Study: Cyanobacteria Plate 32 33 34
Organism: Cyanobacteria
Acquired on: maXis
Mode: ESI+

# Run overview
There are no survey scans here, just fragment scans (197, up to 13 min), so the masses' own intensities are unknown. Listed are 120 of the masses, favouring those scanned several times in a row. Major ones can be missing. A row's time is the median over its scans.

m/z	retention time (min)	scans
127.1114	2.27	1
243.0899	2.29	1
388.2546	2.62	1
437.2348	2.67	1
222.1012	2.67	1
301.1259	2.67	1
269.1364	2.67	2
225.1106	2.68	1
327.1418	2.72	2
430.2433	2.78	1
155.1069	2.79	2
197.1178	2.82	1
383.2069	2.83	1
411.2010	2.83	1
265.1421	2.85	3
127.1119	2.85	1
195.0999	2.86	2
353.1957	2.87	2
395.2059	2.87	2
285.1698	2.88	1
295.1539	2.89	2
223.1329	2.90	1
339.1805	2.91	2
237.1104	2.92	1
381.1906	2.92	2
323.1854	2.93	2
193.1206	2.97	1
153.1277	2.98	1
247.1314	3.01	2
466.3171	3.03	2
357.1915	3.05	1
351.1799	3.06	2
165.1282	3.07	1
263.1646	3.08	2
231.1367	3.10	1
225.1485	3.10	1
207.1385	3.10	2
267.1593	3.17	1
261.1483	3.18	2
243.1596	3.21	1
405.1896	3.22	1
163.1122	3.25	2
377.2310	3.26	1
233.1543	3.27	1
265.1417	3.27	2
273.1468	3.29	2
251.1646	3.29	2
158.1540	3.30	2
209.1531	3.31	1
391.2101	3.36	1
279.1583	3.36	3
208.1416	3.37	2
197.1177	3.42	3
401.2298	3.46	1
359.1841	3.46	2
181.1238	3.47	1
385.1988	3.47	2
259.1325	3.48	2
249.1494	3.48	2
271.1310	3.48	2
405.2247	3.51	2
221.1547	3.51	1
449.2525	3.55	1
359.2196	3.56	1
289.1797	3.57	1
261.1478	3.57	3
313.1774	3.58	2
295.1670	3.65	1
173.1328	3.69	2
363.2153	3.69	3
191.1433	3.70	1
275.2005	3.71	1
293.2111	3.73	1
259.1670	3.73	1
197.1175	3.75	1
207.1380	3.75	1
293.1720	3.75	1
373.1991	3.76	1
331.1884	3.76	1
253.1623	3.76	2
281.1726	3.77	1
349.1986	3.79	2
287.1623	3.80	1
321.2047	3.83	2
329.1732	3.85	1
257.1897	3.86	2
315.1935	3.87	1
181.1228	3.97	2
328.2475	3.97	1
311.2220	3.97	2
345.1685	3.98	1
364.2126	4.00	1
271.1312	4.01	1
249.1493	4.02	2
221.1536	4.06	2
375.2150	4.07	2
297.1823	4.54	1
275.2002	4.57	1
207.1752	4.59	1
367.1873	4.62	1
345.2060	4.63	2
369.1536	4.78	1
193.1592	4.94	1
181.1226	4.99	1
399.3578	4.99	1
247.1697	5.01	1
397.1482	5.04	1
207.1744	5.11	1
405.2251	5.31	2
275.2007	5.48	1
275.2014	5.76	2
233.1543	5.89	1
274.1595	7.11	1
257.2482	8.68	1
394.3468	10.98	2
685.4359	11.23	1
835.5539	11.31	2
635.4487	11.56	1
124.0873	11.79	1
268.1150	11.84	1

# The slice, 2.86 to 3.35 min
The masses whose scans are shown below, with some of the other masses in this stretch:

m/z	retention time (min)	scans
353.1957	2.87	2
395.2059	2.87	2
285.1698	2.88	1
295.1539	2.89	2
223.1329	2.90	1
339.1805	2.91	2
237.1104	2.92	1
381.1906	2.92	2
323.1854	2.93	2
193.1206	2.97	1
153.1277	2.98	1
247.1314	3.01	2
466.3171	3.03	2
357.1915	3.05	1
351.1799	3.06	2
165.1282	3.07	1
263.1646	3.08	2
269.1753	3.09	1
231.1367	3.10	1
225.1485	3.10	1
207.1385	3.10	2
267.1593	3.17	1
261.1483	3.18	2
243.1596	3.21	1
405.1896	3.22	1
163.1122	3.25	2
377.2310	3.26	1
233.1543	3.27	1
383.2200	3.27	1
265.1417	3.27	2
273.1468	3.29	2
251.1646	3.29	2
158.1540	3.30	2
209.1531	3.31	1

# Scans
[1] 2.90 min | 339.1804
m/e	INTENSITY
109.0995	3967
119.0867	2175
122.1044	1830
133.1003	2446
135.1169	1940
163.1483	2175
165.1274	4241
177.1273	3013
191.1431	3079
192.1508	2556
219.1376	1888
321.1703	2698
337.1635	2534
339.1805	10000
Likely formula C18H26O6 ([M+H]+, ion C18H27O6+). Estimated probability 0.83.
Peak formulas, by exact mass:
135.1169 C10H15+
163.1483 C12H19+
165.1274 C11H17O+
177.1273 C12H17O+
192.1508 C13H20O+•
219.1376 C14H19O2+
321.1703 C18H25O5+
339.1805 C18H27O6+ precursor

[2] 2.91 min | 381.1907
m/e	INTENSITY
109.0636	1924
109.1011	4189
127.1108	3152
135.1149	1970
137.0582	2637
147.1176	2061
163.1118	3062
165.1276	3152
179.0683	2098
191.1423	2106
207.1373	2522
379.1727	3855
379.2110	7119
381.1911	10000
Small ions: 147.1176 C11H15+, 109.1011 C8H13+. No confident formula. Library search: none.

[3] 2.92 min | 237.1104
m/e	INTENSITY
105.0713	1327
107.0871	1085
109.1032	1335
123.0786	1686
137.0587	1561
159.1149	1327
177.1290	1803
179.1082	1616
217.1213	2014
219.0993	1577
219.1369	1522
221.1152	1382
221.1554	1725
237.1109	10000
Ion formula C11H18NaO4+; adduct and structure open. Another ion of the same compound would help confirm this.

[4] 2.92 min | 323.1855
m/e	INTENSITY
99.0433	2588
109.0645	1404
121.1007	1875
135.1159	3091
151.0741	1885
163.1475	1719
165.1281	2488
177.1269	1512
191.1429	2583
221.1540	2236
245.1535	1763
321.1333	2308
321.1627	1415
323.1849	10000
Ion formula probably C18H27O5+. Estimated probability 0.77.
Peak formulas, by exact mass:
99.0433 C5H7O2+
109.0645 C7H9O+
135.1159 C10H15+
163.1475 C12H19+
165.1281 C11H17O+
177.1269 C12H17O+
221.1540 C14H21O2+
245.1535 C16H21O2+
323.1849 C18H27O5+ precursor

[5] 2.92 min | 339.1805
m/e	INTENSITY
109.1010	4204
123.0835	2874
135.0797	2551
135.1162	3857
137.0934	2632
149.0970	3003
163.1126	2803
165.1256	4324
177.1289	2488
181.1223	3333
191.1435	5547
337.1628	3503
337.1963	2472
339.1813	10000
Ion formula probably C18H27O6+. Estimated probability 0.78.
Peak formulas, by exact mass:
109.1010 C8H13+
135.1162 C10H15+
149.0970 C10H13O+
181.1223 C11H17O2+
339.1813 C18H27O6+ precursor

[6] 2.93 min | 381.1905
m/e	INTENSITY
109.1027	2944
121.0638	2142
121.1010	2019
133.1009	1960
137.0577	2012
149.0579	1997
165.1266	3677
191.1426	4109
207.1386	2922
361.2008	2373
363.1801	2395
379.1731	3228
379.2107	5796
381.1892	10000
Ion formula probably C20H29O7+. Estimated probability 0.57.
Peak formulas, by exact mass:
121.0638 C8H9O+
165.1266 C11H17O+
207.1386 C13H19O2+
363.1801 C20H27O6+
381.1892 C20H29O7+ precursor

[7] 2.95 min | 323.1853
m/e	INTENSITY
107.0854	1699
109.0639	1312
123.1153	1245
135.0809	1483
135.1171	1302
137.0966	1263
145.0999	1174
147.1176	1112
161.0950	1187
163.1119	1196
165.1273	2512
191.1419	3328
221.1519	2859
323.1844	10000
Ion formula probably C18H27O5+. Estimated probability 0.77.
Peak formulas, by exact mass:
107.0854 C8H11+
109.0639 C7H9O+
135.1171 C10H15+
137.0966 C9H13O+
147.1176 C11H15+
161.0950 C11H13O+
165.1273 C11H17O+
323.1844 C18H27O5+ precursor

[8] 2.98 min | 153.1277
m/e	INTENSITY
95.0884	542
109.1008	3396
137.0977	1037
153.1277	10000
Likely formula C10H16O ([M+H]+, ion C10H17O+). Estimated probability 0.82.
Peak formulas, by exact mass:
109.1008 C8H13+
153.1277 C10H17O+ precursor
Candidates for C10H16O [M+H]+, with the chance of each:
alpha-Campholenal, CC1=CCC(CC=O)C1(C)C: 30%
1,4,4-trimethylbicyclo[3.2.0]heptan-3-one, CC12CCC1C(C)(C)C(=O)C2: 7%
2-(1-methyl-2-prop-1-en-2-ylcyclobutyl)acetaldehyde, C=C(C)C1CCC1(C)CC=O: 5%
none of these: 58%

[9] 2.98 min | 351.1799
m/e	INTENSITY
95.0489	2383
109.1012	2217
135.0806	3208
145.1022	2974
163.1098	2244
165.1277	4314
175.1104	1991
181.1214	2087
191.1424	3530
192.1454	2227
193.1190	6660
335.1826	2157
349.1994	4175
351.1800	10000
Ion formula probably C19H27O6+. A better scan would help confirm this. Estimated probability 0.78.
Peak formulas, by exact mass:
95.0489 C6H7O+
109.1012 C8H13+
165.1277 C11H17O+
175.1104 C12H15O+
181.1214 C11H17O2+
351.1800 C19H27O6+ precursor

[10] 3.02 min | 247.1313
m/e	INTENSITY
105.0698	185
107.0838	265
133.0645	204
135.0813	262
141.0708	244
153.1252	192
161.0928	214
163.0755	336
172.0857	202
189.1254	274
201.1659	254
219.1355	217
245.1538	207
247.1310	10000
Ion formula probably C13H20NaO3+. Estimated probability 0.66.
Peak formulas, by exact mass:
105.0698 C8H9+
133.0645 C9H9O+
141.0708 C11H9+
161.0928 C9H14NaO+
163.0755 C10H11O2+
172.0857 C10H13NaO+•
189.1254 C11H18NaO+
219.1355 C12H20NaO2+
247.1310 C13H20NaO3+ precursor
Candidates for C13H20O3 [M+Na]+, with the chance of each:
Methyl jasmonate, CCC=CCC1C(=O)CCC1CC(=O)OC: 24%
none of these: 76%

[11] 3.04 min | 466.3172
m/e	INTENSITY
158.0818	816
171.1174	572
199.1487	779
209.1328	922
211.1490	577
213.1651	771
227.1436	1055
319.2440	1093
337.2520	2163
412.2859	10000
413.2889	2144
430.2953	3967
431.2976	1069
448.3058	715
Putatively glycocholic acid (C26H43NO6, [M+H]+): CC(CCC(=O)NCC(=O)O)C1CCC2C3C(O)CC4CC(O)CCC4(C)C3CC(O)C12C. Belongs to Lipids and lipid-like molecules / Steroids and steroid derivatives.
Peak formulas, by exact mass:
158.0818 C7H12NO3+ (piece *C(C)CCC(=O)NCC(=O)O)
171.1174 C13H15+
199.1487 C15H19+
209.1328 C16H17+
211.1490 C16H19+
213.1651 C16H21+
227.1436 C16H19O+
319.2440 C24H31+
337.2520 C24H33O+
412.2859 C26H38NO3+
430.2953 C26H40NO4+
448.3058 C26H42NO5+

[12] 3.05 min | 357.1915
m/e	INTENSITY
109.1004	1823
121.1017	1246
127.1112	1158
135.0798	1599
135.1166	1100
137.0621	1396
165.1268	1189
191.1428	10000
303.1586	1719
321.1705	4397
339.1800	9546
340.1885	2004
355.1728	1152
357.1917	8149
Ion formula probably C18H29O7+. Another ion of the same compound would help confirm this. Estimated probability 0.51.
Peak formulas, by exact mass:
109.1004 C8H13+
127.1112 C8H15O+
135.1166 C10H15+
165.1268 C11H17O+
303.1586 C18H23O4+
321.1705 C18H25O5+
339.1800 C18H27O6+
340.1885 C18H28O6+•
357.1917 C18H29O7+ precursor

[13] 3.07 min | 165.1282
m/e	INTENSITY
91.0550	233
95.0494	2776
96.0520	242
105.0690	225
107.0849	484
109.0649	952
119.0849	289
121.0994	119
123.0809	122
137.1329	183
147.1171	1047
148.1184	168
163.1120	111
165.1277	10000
Ion formula C11H17O+; adduct and structure open. Estimated probability 1.00.
Peak formulas, by exact mass:
91.0550 C7H7+
95.0494 C6H7O+
105.0690 C8H9+
107.0849 C8H11+
109.0649 C7H9O+
119.0849 C9H11+
137.1329 C10H17+
147.1171 C11H15+
165.1277 C11H17O+ precursor

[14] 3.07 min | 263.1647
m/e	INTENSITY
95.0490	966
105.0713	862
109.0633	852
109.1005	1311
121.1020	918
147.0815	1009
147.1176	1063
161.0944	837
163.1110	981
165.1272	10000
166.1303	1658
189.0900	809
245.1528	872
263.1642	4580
Likely formula C16H22O3 ([M+H]+, ion C16H23O3+). Estimated probability 0.83.
Peak formulas, by exact mass:
95.0490 C6H7O+
109.1005 C8H13+
147.1176 C11H15+
165.1272 C11H17O+
189.0900 C12H13O2+
245.1528 C16H21O2+
263.1642 C16H23O3+ precursor

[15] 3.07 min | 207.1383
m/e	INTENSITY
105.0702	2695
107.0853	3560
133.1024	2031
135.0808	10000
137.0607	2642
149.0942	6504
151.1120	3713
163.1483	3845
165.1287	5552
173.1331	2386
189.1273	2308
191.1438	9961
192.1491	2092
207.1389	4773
Ion formula C13H19O2+; adduct and structure open. Estimated probability 1.00.
Peak formulas, by exact mass:
105.0702 C8H9+
107.0853 C8H11+
137.0607 C8H9O2+
151.1120 C10H15O+
163.1483 C12H19+
189.1273 C13H17O+
207.1389 C13H19O2+ precursor
Candidates for C13H18O2 [M+H]+, with the chance of each:
CC1=CCC2(O1)C(C)=CC(=O)CC2(C)C: 16%
3,5,5-trimethyl-4-[(E)-3-oxobut-1-enyl]cyclohex-2-en-1-one, CC(=O)C=CC1C(C)=CC(=O)CC1(C)C: 4%
4-Oxo-b-ionone, CC(=O)C=CC1=C(C)C(=O)CCC1(C)C: 4%
none of these: 76%

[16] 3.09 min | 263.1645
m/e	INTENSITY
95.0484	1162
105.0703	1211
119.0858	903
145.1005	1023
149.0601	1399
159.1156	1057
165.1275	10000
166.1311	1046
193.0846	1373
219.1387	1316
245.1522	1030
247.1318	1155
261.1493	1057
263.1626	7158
Ion formula C16H23O3+; adduct and structure open. Estimated probability 1.00.
Peak formulas, by exact mass:
95.0484 C6H7O+
105.0703 C8H9+
119.0858 C9H11+
149.0601 C9H9O2+
165.1275 C11H17O+
193.0846 C11H13O3+
219.1387 C14H19O2+
245.1522 C16H21O2+
247.1318 C15H19O3+
263.1626 C16H23O3+ precursor

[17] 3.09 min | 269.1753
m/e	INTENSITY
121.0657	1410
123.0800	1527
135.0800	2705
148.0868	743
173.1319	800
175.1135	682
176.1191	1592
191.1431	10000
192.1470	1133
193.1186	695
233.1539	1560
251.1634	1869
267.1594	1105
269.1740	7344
Likely formula C15H24O4 ([M+H]+, ion C15H25O4+). Estimated probability 0.91.
Peak formulas, by exact mass:
121.0657 C8H9O+
173.1319 C13H17+
176.1191 C12H16O+•
233.1539 C15H21O2+
251.1634 C15H23O3+
269.1740 C15H25O4+ precursor

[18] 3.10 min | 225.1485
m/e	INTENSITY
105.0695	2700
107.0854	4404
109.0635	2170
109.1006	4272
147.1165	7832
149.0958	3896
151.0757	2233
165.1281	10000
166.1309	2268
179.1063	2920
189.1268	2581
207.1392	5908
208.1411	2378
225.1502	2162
Ion formula C13H21O3+; adduct and structure open. Estimated probability 1.00.
Peak formulas, by exact mass:
105.0695 C8H9+
107.0854 C8H11+
109.1006 C8H13+
147.1165 C11H15+
149.0958 C10H13O+
151.0757 C9H11O2+
165.1281 C11H17O+
179.1063 C11H15O2+
189.1268 C13H17O+
207.1392 C13H19O2+
225.1502 C13H21O3+ precursor

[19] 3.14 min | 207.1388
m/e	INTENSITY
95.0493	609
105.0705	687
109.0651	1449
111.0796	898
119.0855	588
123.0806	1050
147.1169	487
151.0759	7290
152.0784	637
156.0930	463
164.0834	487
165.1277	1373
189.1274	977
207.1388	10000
Ion formula C13H19O2+; adduct and structure open. Estimated probability 1.00.
Peak formulas, by exact mass:
95.0493 C6H7O+
105.0705 C8H9+
109.0651 C7H9O+
111.0796 C7H11O+
119.0855 C9H11+
147.1169 C11H15+
151.0759 C9H11O2+
165.1277 C11H17O+
189.1274 C13H17O+
207.1388 C13H19O2+ precursor

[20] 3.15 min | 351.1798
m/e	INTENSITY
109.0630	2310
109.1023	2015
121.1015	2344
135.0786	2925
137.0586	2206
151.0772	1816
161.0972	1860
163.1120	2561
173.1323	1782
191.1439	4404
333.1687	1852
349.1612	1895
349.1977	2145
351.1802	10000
Ion formula probably C19H27O6+. Estimated probability 0.83.
Peak formulas, by exact mass:
137.0586 C8H9O2+
173.1323 C13H17+
333.1687 C19H25O5+
351.1802 C19H27O6+ precursor

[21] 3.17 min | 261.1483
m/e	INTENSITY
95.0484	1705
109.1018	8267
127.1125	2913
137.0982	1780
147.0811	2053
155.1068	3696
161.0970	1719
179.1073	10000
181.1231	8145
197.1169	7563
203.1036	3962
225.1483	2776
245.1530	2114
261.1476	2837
Precursor ion composition C16H21O3+; no structure assigned.
Peak formulas, by exact mass:
95.0484 C6H7O+
109.1018 C8H13+
127.1125 C8H15O+
147.0811 C10H11O+
155.1068 C9H15O2+
161.0970 C11H13O+
179.1073 C11H15O2+
181.1231 C11H17O2+
197.1169 C11H17O3+
261.1476 C16H21O3+ precursor

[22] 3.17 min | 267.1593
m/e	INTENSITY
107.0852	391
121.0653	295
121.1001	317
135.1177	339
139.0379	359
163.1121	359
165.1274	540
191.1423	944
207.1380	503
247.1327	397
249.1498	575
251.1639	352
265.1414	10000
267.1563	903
Likely formula C15H22O4 ([M+H]+, ion C15H23O4+).

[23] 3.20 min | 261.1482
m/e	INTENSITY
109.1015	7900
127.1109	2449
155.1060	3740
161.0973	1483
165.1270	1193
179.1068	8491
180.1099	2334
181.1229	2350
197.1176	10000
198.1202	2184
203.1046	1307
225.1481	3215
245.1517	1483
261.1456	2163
Level 4: C16H21O3+.
Peak formulas, by exact mass:
109.1015 C8H13+
127.1109 C8H15O+
155.1060 C9H15O2+
165.1270 C11H17O+
179.1068 C11H15O2+
181.1229 C11H17O2+
197.1176 C11H17O3+
261.1456 C16H21O3+ precursor

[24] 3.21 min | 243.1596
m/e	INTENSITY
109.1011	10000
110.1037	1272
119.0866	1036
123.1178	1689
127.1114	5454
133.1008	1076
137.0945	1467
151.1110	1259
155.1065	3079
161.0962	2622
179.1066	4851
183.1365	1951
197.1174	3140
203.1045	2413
Likely formula C13H22O4 ([M+H]+, ion C13H23O4+). Estimated probability 0.94.
Peak formulas, by exact mass:
109.1011 C8H13+
123.1178 C9H15+
127.1114 C8H15O+
151.1110 C10H15O+
155.1065 C9H15O2+
161.0962 C11H13O+
179.1066 C11H15O2+
197.1174 C11H17O3+
Candidates for C13H22O4 [M+H]+, with the chance of each:
CCOC(=O)CC12OC(CCC1C)C(C)(C)O2: 5%
ethyl 3-methyl-2-(6-oxoheptyl)oxirane-2-carboxylate, CCOC(=O)C1(CCCCCC(C)=O)OC1C: 3%
none of these: 92%

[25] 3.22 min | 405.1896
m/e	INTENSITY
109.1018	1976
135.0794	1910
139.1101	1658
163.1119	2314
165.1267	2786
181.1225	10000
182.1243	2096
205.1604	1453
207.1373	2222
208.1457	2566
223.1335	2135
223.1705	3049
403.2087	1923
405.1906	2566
Small ions: 109.1018 C8H13+. No confident formula. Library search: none.

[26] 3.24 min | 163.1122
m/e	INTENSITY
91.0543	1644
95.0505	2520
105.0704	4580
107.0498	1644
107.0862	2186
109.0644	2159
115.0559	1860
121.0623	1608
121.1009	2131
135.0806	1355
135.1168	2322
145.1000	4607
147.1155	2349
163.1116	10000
Ion formula C11H15O+; adduct and structure open. Another ion of the same compound would help confirm this. Estimated probability 0.94.
Peak formulas, by exact mass:
91.0543 C7H7+
105.0704 C8H9+
107.0498 C7H7O+
107.0862 C8H11+
109.0644 C7H9O+
135.1168 C10H15+

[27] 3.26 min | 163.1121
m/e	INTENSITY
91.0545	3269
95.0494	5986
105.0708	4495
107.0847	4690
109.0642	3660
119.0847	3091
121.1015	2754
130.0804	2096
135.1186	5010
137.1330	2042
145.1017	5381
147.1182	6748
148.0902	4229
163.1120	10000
Ion formula C11H15O+; adduct and structure open. Another ion of the same compound would help confirm this. Estimated probability 0.98.
Peak formulas, by exact mass:
91.0545 C7H7+
95.0494 C6H7O+
105.0708 C8H9+
107.0847 C8H11+
109.0642 C7H9O+
119.0847 C9H11+

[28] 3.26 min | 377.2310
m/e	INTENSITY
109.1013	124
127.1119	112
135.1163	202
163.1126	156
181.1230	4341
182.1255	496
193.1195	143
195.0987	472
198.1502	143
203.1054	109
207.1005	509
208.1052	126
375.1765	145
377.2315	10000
Ion formula probably C20H34NaO5+. A better scan would help confirm this. Estimated probability 0.75.
Peak formulas, by exact mass:
135.1163 C10H15+
181.1230 C11H17O2+
195.0987 C9H16NaO3+
207.1005 C12H15O3+
377.2315 C20H34NaO5+ precursor

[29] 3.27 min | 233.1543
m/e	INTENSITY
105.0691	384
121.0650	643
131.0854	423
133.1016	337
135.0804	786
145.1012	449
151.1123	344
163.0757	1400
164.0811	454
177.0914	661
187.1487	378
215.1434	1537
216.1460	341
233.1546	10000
Ion formula C15H21O2+; adduct and structure open. Estimated probability 1.00.
Peak formulas, by exact mass:
105.0691 C8H9+
121.0650 C8H9O+
131.0854 C10H11+
151.1123 C10H15O+
163.0757 C10H11O2+
177.0914 C11H13O2+
187.1487 C14H19+
215.1434 C15H19O+
233.1546 C15H21O2+ precursor

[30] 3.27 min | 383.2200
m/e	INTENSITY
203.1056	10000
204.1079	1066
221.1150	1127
Ion formula C22H32NaO4+; adduct and structure open. Estimated probability 0.99.
Peak formulas, by exact mass:
203.1056 C13H15O2+
221.1150 C11H18NaO3+

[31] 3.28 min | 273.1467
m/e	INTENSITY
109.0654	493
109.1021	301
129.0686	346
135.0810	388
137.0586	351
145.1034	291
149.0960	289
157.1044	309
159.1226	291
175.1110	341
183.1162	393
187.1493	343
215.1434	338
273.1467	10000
Ion formula probably C15H22NaO3+. Estimated probability 0.90.
Peak formulas, by exact mass:
109.0654 C7H9O+
109.1021 C8H13+
137.0586 C8H9O2+
149.0960 C10H13O+
175.1110 C12H15O+
183.1162 C14H15+
187.1493 C14H19+
215.1434 C15H19O+
273.1467 C15H22NaO3+ precursor

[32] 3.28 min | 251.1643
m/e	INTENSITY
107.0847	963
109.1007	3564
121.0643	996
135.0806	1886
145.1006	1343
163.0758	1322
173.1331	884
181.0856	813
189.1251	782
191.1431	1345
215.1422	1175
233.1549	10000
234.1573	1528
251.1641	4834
Likely formula C15H22O3 ([M+H]+, ion C15H23O3+). Estimated probability 0.86.
Peak formulas, by exact mass:
107.0847 C8H11+
109.1007 C8H13+
121.0643 C8H9O+
163.0758 C10H11O2+
173.1331 C13H17+
181.0856 C10H13O3+
215.1422 C15H19O+
233.1549 C15H21O2+
251.1641 C15H23O3+ precursor

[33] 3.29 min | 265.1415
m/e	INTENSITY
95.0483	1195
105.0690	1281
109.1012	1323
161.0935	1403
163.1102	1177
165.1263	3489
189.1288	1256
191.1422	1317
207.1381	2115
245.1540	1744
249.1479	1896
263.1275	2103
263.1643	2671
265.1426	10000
Appears at about the same time as scan 24, and the two masses fit one molecule, C13H22O4, as [M+H]+ there and [M+Na]+ here. So this ion is probably C13H22NaO4+.
Peak formulas, by exact mass:
95.0483 C6H7O+
105.0690 C8H9+
109.1012 C8H13+
161.0935 C9H14NaO+
165.1263 C11H17O+
207.1381 C13H19O2+
265.1426 C13H22NaO4+ precursor

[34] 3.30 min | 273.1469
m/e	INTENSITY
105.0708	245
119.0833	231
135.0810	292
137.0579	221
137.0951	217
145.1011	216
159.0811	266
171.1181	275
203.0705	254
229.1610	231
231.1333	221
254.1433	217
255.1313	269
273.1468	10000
Appears at about the same time as scan 32, and together they fit one molecule, C15H22O3, as [M+H]+ there and [M+Na]+ here. That would make the ion C15H22NaO3+.
Peak formulas, by exact mass:
105.0708 C8H9+
137.0579 C6H10NaO2+
137.0951 C9H13O+
159.0811 C11H11O+
273.1468 C15H22NaO3+ precursor

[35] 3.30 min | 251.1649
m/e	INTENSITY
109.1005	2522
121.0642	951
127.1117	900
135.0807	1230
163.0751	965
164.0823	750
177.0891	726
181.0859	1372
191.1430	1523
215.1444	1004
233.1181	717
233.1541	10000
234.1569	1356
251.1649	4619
Ion formula C15H23O3+; adduct and structure open. Estimated probability 1.00.
Peak formulas, by exact mass:
109.1005 C8H13+
121.0642 C8H9O+
127.1117 C8H15O+
163.0751 C10H11O2+
181.0859 C10H13O3+
215.1444 C15H19O+
233.1541 C15H21O2+
251.1649 C15H23O3+ precursor

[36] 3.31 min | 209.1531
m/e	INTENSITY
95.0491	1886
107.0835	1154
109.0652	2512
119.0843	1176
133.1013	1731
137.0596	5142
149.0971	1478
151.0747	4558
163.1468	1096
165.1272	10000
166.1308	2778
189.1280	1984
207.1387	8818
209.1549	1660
Likely formula C13H20O2 ([M+H]+, ion C13H21O2+). Estimated probability 0.79.
Peak formulas, by exact mass:
95.0491 C6H7O+
109.0652 C7H9O+
137.0596 C8H9O2+
149.0971 C10H13O+
151.0747 C9H11O2+
165.1272 C11H17O+
209.1549 C13H21O2+ precursor

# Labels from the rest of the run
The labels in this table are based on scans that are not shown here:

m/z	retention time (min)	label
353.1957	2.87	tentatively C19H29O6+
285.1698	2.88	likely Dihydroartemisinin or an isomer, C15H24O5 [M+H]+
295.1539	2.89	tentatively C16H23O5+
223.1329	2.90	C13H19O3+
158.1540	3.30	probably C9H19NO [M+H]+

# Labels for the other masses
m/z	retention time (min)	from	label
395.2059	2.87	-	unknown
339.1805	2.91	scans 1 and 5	probably C18H26O6 [M+H]+
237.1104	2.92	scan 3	probably C11H18NaO4+
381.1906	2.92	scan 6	tentatively C20H29O7+
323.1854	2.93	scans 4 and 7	tentatively C18H27O5+
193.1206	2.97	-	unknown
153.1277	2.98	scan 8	probably C10H16O [M+H]+
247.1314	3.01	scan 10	tentatively C13H20NaO3+
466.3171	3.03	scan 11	putatively glycocholic acid, C26H43NO6 [M+H]+
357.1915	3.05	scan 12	tentatively C18H29O7+
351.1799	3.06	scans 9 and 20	tentatively C19H27O6+
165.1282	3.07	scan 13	C11H17O+
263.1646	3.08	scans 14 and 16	probably C16H22O3 [M+H]+
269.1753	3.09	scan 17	probably C15H24O4 [M+H]+
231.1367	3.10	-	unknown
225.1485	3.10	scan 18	C13H21O3+
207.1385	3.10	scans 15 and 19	C13H19O2+
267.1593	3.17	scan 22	probably C15H22O4 [M+H]+
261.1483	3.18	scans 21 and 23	C16H21O3+
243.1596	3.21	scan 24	probably C13H22O4 [M+H]+
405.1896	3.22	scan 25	unknown
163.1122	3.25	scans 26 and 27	probably C11H15O+
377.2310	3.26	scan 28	tentatively C20H34NaO5+
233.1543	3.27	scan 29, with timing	probably [M+H-H2O]+ of the molecule that gives 251.1646 (C15H22O3)
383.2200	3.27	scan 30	C22H32NaO4+
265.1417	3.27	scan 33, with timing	probably [M+Na]+ of the molecule that gives 243.1596 (C13H22O4)
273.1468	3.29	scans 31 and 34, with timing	probably [M+Na]+ of the molecule that gives 251.1646 (C15H22O3)
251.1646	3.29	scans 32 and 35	probably C15H22O3 [M+H]+
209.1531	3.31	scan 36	probably C13H20O2 [M+H]+

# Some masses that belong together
- At 3.21 min, 2 masses probably come from one molecule, C13H22O4: 243.1596 [M+H]+ and 265.1417 [M+Na]+.
- At 3.29 min, 3 masses probably come from one molecule, C15H22O3: 251.1646 [M+H]+, 273.1468 [M+Na]+ and 233.1543 [M+H-H2O]+.